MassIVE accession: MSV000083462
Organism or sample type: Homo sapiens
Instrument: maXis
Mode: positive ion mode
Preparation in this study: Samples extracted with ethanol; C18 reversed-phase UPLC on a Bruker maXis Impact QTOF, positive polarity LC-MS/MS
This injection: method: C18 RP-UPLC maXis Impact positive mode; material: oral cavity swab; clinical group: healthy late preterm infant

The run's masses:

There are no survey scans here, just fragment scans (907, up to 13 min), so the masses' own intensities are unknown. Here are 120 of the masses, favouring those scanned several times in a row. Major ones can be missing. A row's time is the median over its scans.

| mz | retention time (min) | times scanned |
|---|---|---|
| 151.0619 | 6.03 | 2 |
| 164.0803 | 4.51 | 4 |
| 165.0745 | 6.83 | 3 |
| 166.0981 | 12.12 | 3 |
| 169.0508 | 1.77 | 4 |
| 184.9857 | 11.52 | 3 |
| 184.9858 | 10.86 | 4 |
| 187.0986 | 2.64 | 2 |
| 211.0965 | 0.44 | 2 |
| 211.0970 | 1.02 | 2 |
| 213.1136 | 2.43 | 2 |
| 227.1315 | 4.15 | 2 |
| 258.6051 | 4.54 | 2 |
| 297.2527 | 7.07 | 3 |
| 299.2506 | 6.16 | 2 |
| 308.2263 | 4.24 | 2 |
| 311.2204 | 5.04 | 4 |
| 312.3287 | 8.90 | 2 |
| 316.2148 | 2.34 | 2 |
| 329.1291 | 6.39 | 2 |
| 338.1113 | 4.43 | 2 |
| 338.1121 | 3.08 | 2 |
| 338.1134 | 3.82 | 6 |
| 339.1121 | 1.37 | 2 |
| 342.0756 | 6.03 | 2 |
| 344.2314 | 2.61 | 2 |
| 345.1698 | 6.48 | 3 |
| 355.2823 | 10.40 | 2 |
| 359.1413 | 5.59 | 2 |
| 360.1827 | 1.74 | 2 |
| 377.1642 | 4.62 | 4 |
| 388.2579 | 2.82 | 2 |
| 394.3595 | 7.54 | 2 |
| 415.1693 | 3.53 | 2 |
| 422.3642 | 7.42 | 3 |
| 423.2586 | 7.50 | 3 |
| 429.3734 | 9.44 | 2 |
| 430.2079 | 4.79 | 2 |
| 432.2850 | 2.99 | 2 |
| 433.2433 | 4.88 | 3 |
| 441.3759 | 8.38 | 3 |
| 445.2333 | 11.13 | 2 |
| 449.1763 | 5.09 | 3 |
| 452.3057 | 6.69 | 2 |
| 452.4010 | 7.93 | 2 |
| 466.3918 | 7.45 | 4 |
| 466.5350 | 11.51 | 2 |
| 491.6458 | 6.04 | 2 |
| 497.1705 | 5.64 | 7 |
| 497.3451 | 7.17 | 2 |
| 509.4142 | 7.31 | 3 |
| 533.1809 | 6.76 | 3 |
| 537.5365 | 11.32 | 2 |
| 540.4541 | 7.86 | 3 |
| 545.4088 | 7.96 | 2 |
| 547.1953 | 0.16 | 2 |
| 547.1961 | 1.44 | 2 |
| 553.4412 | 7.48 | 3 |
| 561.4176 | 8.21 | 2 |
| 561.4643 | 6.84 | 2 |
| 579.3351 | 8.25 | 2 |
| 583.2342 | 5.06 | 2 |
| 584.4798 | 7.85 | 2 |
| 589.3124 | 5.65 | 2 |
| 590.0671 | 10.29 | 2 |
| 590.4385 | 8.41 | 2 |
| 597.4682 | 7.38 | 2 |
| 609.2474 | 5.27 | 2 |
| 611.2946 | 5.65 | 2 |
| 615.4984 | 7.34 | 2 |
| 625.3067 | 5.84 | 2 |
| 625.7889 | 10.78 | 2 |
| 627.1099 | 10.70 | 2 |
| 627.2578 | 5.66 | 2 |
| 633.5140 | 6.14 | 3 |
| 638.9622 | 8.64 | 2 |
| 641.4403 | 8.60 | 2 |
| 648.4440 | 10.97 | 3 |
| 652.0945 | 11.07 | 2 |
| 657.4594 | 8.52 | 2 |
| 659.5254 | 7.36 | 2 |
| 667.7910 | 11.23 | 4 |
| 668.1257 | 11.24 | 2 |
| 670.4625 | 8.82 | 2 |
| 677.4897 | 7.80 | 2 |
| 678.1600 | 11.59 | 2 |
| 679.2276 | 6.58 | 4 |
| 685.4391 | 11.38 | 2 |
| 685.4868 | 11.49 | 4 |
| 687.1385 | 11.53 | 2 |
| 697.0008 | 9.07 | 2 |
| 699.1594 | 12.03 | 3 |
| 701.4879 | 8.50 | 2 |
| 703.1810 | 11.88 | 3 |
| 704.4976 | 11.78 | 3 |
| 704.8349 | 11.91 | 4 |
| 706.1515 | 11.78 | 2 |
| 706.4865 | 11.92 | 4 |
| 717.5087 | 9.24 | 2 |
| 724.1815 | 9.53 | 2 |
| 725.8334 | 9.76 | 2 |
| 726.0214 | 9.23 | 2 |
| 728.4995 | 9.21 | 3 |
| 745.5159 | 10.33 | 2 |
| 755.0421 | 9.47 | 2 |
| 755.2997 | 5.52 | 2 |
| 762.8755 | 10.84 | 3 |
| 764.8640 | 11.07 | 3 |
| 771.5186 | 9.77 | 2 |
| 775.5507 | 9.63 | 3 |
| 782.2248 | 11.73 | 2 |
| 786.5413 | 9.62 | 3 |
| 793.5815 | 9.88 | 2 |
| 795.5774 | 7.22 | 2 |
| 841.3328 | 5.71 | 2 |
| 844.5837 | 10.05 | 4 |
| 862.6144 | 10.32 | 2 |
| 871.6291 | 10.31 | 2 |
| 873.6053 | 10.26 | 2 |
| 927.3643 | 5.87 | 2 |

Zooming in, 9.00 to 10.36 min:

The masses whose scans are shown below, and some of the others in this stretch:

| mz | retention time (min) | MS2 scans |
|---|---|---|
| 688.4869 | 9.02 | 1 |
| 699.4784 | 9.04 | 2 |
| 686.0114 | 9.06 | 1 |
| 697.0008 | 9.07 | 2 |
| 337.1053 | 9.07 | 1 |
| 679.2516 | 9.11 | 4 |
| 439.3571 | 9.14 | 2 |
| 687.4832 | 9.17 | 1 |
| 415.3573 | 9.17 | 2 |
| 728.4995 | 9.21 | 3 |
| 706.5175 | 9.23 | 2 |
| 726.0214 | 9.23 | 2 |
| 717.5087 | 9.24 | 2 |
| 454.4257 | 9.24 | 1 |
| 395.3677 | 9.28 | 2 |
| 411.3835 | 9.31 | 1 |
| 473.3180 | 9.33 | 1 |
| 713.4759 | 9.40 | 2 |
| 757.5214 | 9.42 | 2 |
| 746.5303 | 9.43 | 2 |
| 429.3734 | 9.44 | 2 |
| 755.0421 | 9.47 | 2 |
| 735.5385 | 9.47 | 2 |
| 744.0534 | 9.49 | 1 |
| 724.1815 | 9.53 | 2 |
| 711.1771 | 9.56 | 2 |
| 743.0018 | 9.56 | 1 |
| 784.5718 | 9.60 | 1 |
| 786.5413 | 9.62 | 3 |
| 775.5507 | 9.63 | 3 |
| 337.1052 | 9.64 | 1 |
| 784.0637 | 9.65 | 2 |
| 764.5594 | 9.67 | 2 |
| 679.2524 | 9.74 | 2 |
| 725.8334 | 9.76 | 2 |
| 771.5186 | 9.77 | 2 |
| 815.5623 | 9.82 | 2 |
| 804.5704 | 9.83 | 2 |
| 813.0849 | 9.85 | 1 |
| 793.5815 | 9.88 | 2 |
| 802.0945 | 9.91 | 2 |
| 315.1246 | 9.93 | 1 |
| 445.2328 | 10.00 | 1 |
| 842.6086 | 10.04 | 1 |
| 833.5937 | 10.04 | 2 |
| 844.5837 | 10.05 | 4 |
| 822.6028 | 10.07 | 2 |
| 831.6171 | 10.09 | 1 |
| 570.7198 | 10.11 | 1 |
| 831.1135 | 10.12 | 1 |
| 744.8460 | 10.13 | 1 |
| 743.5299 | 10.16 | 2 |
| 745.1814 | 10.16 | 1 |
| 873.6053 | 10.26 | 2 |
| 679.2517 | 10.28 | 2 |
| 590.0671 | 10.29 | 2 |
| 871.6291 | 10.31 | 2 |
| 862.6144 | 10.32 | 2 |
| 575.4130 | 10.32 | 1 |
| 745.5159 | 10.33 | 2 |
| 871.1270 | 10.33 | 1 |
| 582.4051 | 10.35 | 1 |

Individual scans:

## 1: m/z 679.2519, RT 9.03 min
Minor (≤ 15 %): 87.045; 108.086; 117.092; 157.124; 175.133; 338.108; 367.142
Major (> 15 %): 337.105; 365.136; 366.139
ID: Candidate ion formulas, none certain: C40H39O10+ 0.11.

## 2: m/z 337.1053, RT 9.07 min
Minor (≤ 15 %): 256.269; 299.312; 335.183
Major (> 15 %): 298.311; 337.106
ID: Best ion formula, uncertain: C18H18NaO5+. This scan alone may not settle the call.

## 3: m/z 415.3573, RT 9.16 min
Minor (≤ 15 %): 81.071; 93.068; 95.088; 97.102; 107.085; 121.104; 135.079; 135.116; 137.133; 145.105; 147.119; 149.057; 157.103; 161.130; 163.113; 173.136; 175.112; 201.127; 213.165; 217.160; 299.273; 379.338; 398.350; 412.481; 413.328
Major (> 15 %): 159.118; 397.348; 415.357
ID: Neutral losses: H2O to 397.348, 2 H2O to 379.338. Assigned product ions: 397.348 C28H45O+, 159.118 C12H15+. Likely formula C28H46O2 ([M+H]+, ion C28H47O2+).
Structure candidates for C28H46O2 [M+H]+, most likely first:
CC(C)=C(C)CCC(C)C1C(O)CC2C3CC=C4CC(O)CCC4(C)C3CCC21C 0.05
CC(C)CCCC(C)C1CC(=O)C2(C)C3=CCC4CC(O)CCC4(C)C3CCC12C 0.04
CC(C)C(C)C(O)CC(C)C1CCC2C3=CC=C4CC(O)CCC4(C)C3CCC21C 0.04
CC(C)C1(CCCC2CCC3C4CC=C5CC(O)CCC5(C)C4CCC23C)OC1C 0.03
something else 0.84

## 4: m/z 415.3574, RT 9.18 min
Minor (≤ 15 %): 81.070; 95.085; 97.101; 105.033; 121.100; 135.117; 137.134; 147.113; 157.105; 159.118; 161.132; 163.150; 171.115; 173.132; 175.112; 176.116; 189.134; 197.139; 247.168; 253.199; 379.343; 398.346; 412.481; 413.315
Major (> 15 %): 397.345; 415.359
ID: Neutral losses: H2O to 397.345. Assigned product ions: 397.345 C28H45O+, 175.112 C12H15O+, 159.118 C12H15+, 95.085 C7H11+. Likely formula C28H46O2 ([M+H]+, ion C28H47O2+).
Structure candidates for C28H46O2 [M+H]+, most likely first:
CC(C)C(C)CC(O)C(C)C1CCC2C3=CC=C4CC(O)CCC4(C)C3CCC21C 0.10
CC(C)C(C)CC(O)C(C)C1CCC2C3CC(=O)C45CC4CCC5(C)C3CCC12C 0.07
CC(C)CCCC(C)C1CC(=O)C2(C)C3=CCC4CC(O)CCC4(C)C3CCC12C 0.06
something else 0.77

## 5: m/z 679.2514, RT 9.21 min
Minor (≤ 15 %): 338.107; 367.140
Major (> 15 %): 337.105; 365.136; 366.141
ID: Candidate ion formulas, none certain: C40H39O10+ 0.12.

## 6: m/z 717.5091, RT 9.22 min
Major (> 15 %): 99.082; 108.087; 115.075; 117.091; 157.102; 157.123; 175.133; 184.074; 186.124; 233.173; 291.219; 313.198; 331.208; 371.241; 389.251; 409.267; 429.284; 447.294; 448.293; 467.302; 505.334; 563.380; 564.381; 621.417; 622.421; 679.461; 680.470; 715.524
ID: Candidate ion formulas, none certain: C46H69O6+ 0.14.

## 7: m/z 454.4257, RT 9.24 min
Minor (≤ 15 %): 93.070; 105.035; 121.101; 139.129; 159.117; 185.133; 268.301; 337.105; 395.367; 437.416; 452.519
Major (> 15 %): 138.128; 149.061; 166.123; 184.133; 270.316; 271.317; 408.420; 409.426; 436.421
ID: Neutral losses: CH2O2 to 408.420. Peaks explained: 408.420 C27H54NO+, 270.316 C18H40N+, 184.133 C10H18NO2+, 138.128 C9H16N+. Tentatively 10-(octadecylamino)-10-oxodecanoic acid, CCCCCCCCCCCCCCCCCCNC(=O)CCCCCCCCC(=O)O or a related isomer (C28H55NO3, [M+H]+).

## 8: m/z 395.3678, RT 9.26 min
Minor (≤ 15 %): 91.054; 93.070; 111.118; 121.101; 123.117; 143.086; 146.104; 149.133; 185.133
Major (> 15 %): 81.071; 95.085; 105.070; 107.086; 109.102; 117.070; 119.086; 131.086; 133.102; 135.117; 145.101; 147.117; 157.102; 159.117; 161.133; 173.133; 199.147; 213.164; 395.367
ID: Assigned product ions: 159.117 C12H15+, 145.101 C11H13+. Likely formula C29H50O2 ([M+H-2H2O]+, ion C29H47+).

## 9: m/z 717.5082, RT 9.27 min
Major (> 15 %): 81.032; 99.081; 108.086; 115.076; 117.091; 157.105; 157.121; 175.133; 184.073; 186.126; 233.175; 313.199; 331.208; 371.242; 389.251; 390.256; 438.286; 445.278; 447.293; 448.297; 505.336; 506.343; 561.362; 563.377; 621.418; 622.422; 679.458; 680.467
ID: Candidate ion formulas, none certain: C39H74O9P+ 0.42; C46H69O6+ 0.15.

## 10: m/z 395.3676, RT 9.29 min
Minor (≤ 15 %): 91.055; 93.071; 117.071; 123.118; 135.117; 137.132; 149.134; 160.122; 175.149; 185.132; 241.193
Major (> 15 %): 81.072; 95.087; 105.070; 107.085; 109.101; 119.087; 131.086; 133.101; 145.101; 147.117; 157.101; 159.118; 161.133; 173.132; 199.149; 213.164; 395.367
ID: Peaks explained: 159.118 C12H15+, 145.101 C11H13+. Likely formula C29H50O2 ([M+H-2H2O]+, ion C29H47+).

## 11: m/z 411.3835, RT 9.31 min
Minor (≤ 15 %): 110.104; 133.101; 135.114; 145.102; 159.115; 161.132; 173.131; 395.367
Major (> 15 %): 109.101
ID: Likely formula C26H50O3 ([M+H]+, ion C26H51O3+). This scan alone may not settle the call.

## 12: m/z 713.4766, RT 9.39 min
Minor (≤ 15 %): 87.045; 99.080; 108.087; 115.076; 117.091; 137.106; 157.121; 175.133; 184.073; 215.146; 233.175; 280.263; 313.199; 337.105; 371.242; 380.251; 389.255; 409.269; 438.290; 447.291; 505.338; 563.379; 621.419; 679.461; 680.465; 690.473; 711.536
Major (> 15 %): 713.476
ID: Small ions: 87.045 C4H7O2+.

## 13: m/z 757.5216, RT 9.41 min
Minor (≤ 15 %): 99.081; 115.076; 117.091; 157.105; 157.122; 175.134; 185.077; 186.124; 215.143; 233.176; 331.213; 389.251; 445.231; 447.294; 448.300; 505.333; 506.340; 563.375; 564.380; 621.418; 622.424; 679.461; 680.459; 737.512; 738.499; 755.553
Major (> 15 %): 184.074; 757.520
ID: Best ion formula, uncertain: C42H75N2NaO6P+. Another ion of the same compound would help confirm this.

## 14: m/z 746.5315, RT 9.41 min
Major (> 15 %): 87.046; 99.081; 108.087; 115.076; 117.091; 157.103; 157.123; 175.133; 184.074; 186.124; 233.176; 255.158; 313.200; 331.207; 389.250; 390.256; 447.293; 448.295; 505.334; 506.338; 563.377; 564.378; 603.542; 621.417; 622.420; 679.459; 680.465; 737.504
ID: Small ions: 87.046 C4H7O2+. Candidate ion formulas, none certain: C40H77NO9P+ 0.24.

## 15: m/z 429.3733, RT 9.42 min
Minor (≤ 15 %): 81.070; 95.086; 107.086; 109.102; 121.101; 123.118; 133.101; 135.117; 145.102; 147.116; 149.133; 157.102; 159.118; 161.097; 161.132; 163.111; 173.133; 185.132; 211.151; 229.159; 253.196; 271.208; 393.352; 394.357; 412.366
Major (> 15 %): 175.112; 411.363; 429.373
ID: Neutral losses: H2O to 411.363, 2 H2O to 393.352. Fragments: 411.363 C29H47O+, 175.112 C12H15O+. Tentatively CCC(CCC(C)C1CCC2C3C(=O)C=C4CC(O)CCC4(C)C3CCC12C)C(C)C or a related isomer (C29H48O2, [M+H]+). Class: Steroids and steroid derivatives.
Structure candidates for C29H48O2 [M+H]+, most likely first:
CCC(CCC(C)C1CCC2C3C(=O)C=C4CC(O)CCC4(C)C3CCC12C)C(C)C 0.35
CCC(CCC(C)C1CCC2C3C(C=O)=C4CC(O)CCC4(C)C3CCC12C)C(C)C 0.07
Stigmastane-3,6-dione, CCC(CCC(C)C1CCC2C3CC(=O)C4CC(=O)CCC4(C)C3CCC12C)C(C)C 0.05
something else 0.53

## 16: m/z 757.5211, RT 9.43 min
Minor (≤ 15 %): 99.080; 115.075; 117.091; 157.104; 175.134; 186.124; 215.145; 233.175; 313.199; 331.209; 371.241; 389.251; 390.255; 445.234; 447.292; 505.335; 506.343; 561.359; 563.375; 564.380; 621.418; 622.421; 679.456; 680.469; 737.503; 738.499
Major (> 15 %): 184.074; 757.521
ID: Best ion formula, uncertain: C42H75N2NaO6P+. Another ion of the same compound would help confirm this.

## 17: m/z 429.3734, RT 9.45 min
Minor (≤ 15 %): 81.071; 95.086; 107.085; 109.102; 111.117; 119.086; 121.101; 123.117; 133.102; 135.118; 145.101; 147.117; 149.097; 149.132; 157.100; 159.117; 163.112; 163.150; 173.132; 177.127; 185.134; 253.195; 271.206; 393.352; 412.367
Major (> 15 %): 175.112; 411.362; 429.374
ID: Neutral losses: H2O to 411.362, 2 H2O to 393.352. Assigned ions: 411.362 C29H47O+, 175.112 C12H15O+, 159.117 C12H15+. Tentatively CCC(CCC(C)C1CCC2C3C(=O)C=C4CC(O)CCC4(C)C3CCC12C)C(C)C or a related isomer (C29H48O2, [M+H]+). Class: Steroids and steroid derivatives.
Structure candidates for C29H48O2 [M+H]+, most likely first:
CCC(CCC(C)C1CCC2C3C(=O)C=C4CC(O)CCC4(C)C3CCC12C)C(C)C 0.24
6alpha-hydroxystigmast-4-en-3-one, CCC(CCC(C)C1CCC2C3CC(O)C4=CC(=O)CCC4(C)C3CCC12C)C(C)C 0.10
CCC(CCC(C)C1CCC2C3C(C=O)=C4CC(O)CCC4(C)C3CCC12C)C(C)C 0.05
something else 0.61

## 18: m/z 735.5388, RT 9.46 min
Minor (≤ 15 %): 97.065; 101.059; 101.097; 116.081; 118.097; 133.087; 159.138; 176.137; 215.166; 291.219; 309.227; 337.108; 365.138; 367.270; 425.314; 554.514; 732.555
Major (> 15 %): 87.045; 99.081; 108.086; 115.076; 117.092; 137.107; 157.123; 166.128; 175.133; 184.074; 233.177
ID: Best ion formula, uncertain: C42H76N2O6P+. This scan alone may not settle the call.

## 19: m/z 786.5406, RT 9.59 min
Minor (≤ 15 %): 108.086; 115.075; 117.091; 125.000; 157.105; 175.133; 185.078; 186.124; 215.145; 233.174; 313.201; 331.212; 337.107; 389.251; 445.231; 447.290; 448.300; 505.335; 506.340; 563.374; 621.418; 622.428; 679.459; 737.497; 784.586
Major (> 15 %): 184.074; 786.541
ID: Best ion formula, uncertain: C44H78NNaO7P+. Another ion of the same compound would help confirm this.

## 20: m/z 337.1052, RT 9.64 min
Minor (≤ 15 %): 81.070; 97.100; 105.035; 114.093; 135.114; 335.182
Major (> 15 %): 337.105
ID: Best ion formula, uncertain: C18H18NaO5+. This scan alone may not settle the call.

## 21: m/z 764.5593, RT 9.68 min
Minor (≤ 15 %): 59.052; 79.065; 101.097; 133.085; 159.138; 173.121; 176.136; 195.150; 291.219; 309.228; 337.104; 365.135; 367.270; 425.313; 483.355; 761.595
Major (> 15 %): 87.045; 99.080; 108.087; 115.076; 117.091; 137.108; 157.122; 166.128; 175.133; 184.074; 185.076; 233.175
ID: Peaks explained: 184.074 C5H15NO4P+, 117.091 C6H13O2+. Level 3: PC O-36:6 | C44H78NO7P | [M+H]+.

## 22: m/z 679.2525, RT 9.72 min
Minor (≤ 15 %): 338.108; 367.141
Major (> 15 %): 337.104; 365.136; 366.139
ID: Candidate ion formulas, none certain: C40H39O10+ 0.14.

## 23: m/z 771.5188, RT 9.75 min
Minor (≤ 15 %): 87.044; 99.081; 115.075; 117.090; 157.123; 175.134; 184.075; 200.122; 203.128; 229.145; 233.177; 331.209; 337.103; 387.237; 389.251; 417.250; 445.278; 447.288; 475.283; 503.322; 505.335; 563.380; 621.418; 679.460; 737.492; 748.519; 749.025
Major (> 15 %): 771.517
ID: Small ions: 87.044 C4H7O2+.

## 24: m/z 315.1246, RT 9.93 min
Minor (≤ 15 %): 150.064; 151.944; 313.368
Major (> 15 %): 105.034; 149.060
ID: Fragment formulas: 149.060 C9H9O2+, 105.034 C7H5O+. [M+H]+ of C18H18O5; probably Diethylene glycol dibenzoate, O=C(OCCOCCOC(=O)c1ccccc1)c1ccccc1 or a near isomer.
Structure candidates for C18H18O5 [M+H]+, most likely first:
Diethylene glycol dibenzoate, O=C(OCCOCCOC(=O)c1ccccc1)c1ccccc1 0.45
something else 0.55

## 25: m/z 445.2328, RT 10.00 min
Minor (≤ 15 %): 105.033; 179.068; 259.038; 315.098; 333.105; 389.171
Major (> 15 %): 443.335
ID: Best ion formula, uncertain: C20H39NaO7P+. Much of the strong signal is not assigned to this ion.

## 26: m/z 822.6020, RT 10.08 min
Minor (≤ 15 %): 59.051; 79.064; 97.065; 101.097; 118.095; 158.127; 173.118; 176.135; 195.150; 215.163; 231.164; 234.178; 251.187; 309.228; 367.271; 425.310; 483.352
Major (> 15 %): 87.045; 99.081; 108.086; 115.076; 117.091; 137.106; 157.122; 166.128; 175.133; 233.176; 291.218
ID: Small ions: 87.045 C4H7O2+, 59.051 C3H7O+.

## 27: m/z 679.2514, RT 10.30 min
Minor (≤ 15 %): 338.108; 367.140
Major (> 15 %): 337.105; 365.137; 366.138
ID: Candidate ion formulas, none certain: C40H39O10+ 0.14.

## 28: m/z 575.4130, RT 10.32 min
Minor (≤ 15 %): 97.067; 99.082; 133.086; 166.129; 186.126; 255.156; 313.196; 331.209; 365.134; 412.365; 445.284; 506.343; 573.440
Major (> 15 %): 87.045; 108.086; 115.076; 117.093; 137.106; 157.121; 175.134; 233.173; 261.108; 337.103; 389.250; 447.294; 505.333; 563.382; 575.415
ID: Small ions: 97.067 C6H9O+, 87.045 C4H7O2+.

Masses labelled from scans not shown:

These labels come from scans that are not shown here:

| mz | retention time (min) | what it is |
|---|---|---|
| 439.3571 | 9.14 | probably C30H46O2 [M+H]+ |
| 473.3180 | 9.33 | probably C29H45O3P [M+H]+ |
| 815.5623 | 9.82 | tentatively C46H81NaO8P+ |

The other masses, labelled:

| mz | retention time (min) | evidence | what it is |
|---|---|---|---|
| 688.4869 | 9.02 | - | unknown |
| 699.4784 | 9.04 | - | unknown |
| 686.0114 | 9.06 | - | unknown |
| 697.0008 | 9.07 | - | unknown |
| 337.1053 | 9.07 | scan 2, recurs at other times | tentatively C18H18NaO5+ (perhaps background, or a peak's tail) |
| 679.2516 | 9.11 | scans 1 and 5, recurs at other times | unknown (perhaps background, or a peak's tail) |
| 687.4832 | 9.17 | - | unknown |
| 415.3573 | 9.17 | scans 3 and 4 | probably C28H46O2 [M+H]+ |
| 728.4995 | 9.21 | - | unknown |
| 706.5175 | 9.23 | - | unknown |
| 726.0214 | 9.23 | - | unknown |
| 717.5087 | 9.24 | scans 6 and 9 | unknown |
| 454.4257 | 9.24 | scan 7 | tentatively 10-(octadecylamino)-10-oxodecanoic acid or an isomer, C28H55NO3 [M+H]+, usually a lab contaminant |
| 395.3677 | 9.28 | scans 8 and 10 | probably C29H50O2 [M+H-2H2O]+ |
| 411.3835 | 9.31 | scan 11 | probably C26H50O3 [M+H]+ |
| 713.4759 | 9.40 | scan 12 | unknown |
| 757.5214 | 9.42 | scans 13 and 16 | tentatively C42H75N2NaO6P+ |
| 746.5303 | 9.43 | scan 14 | unknown |
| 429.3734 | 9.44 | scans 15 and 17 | tentatively CCC(CCC(C)C1CCC2C3C(=O)C=C4CC(O)CCC4(C)C3CCC12C)C(C)C or an isomer, C29H48O2 [M+H]+ |
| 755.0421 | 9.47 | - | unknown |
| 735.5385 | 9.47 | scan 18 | tentatively C42H76N2O6P+ |
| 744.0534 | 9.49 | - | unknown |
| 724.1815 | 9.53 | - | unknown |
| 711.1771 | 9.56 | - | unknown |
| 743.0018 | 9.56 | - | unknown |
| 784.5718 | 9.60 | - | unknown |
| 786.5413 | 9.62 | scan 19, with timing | probably [M+Na]+ of the molecule that gives 764.5594 (PC O-36:6) |
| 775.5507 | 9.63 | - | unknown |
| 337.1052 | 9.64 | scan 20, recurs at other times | tentatively C18H18NaO5+ (perhaps background, or a peak's tail) |
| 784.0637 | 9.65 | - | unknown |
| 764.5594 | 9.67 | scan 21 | PC O-36:6, C44H78NO7P [M+H]+ |
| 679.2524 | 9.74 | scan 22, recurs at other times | unknown (perhaps background, or a peak's tail) |
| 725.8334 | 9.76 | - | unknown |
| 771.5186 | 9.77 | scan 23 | unknown |
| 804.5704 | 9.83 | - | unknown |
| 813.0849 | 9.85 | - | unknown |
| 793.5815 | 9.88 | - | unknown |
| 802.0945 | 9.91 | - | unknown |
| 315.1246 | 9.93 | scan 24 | likely Diethylene glycol dibenzoate or an isomer, C18H18O5 [M+H]+, usually a lab contaminant |
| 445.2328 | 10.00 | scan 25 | tentatively C20H39NaO7P+ (the spectrum may be mixed) |
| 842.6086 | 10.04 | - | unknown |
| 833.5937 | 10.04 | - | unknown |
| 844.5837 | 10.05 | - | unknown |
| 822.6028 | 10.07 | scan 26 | unknown |
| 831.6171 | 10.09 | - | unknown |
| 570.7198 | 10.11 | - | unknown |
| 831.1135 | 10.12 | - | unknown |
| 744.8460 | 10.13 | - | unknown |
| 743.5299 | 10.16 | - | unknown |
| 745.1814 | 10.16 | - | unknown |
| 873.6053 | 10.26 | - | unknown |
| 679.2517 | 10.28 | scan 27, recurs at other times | unknown (perhaps background, or a peak's tail) |
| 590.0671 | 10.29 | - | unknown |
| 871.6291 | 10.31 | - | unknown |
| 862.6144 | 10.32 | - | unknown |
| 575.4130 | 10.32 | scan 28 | unknown |
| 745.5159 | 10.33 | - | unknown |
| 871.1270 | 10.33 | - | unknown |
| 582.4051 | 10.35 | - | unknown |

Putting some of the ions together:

- At 9.67 min, 2 masses probably come from one molecule, PC O-36:6 (C44H78NO7P): 764.5594 [M+H]+ and 786.5413 [M+Na]+.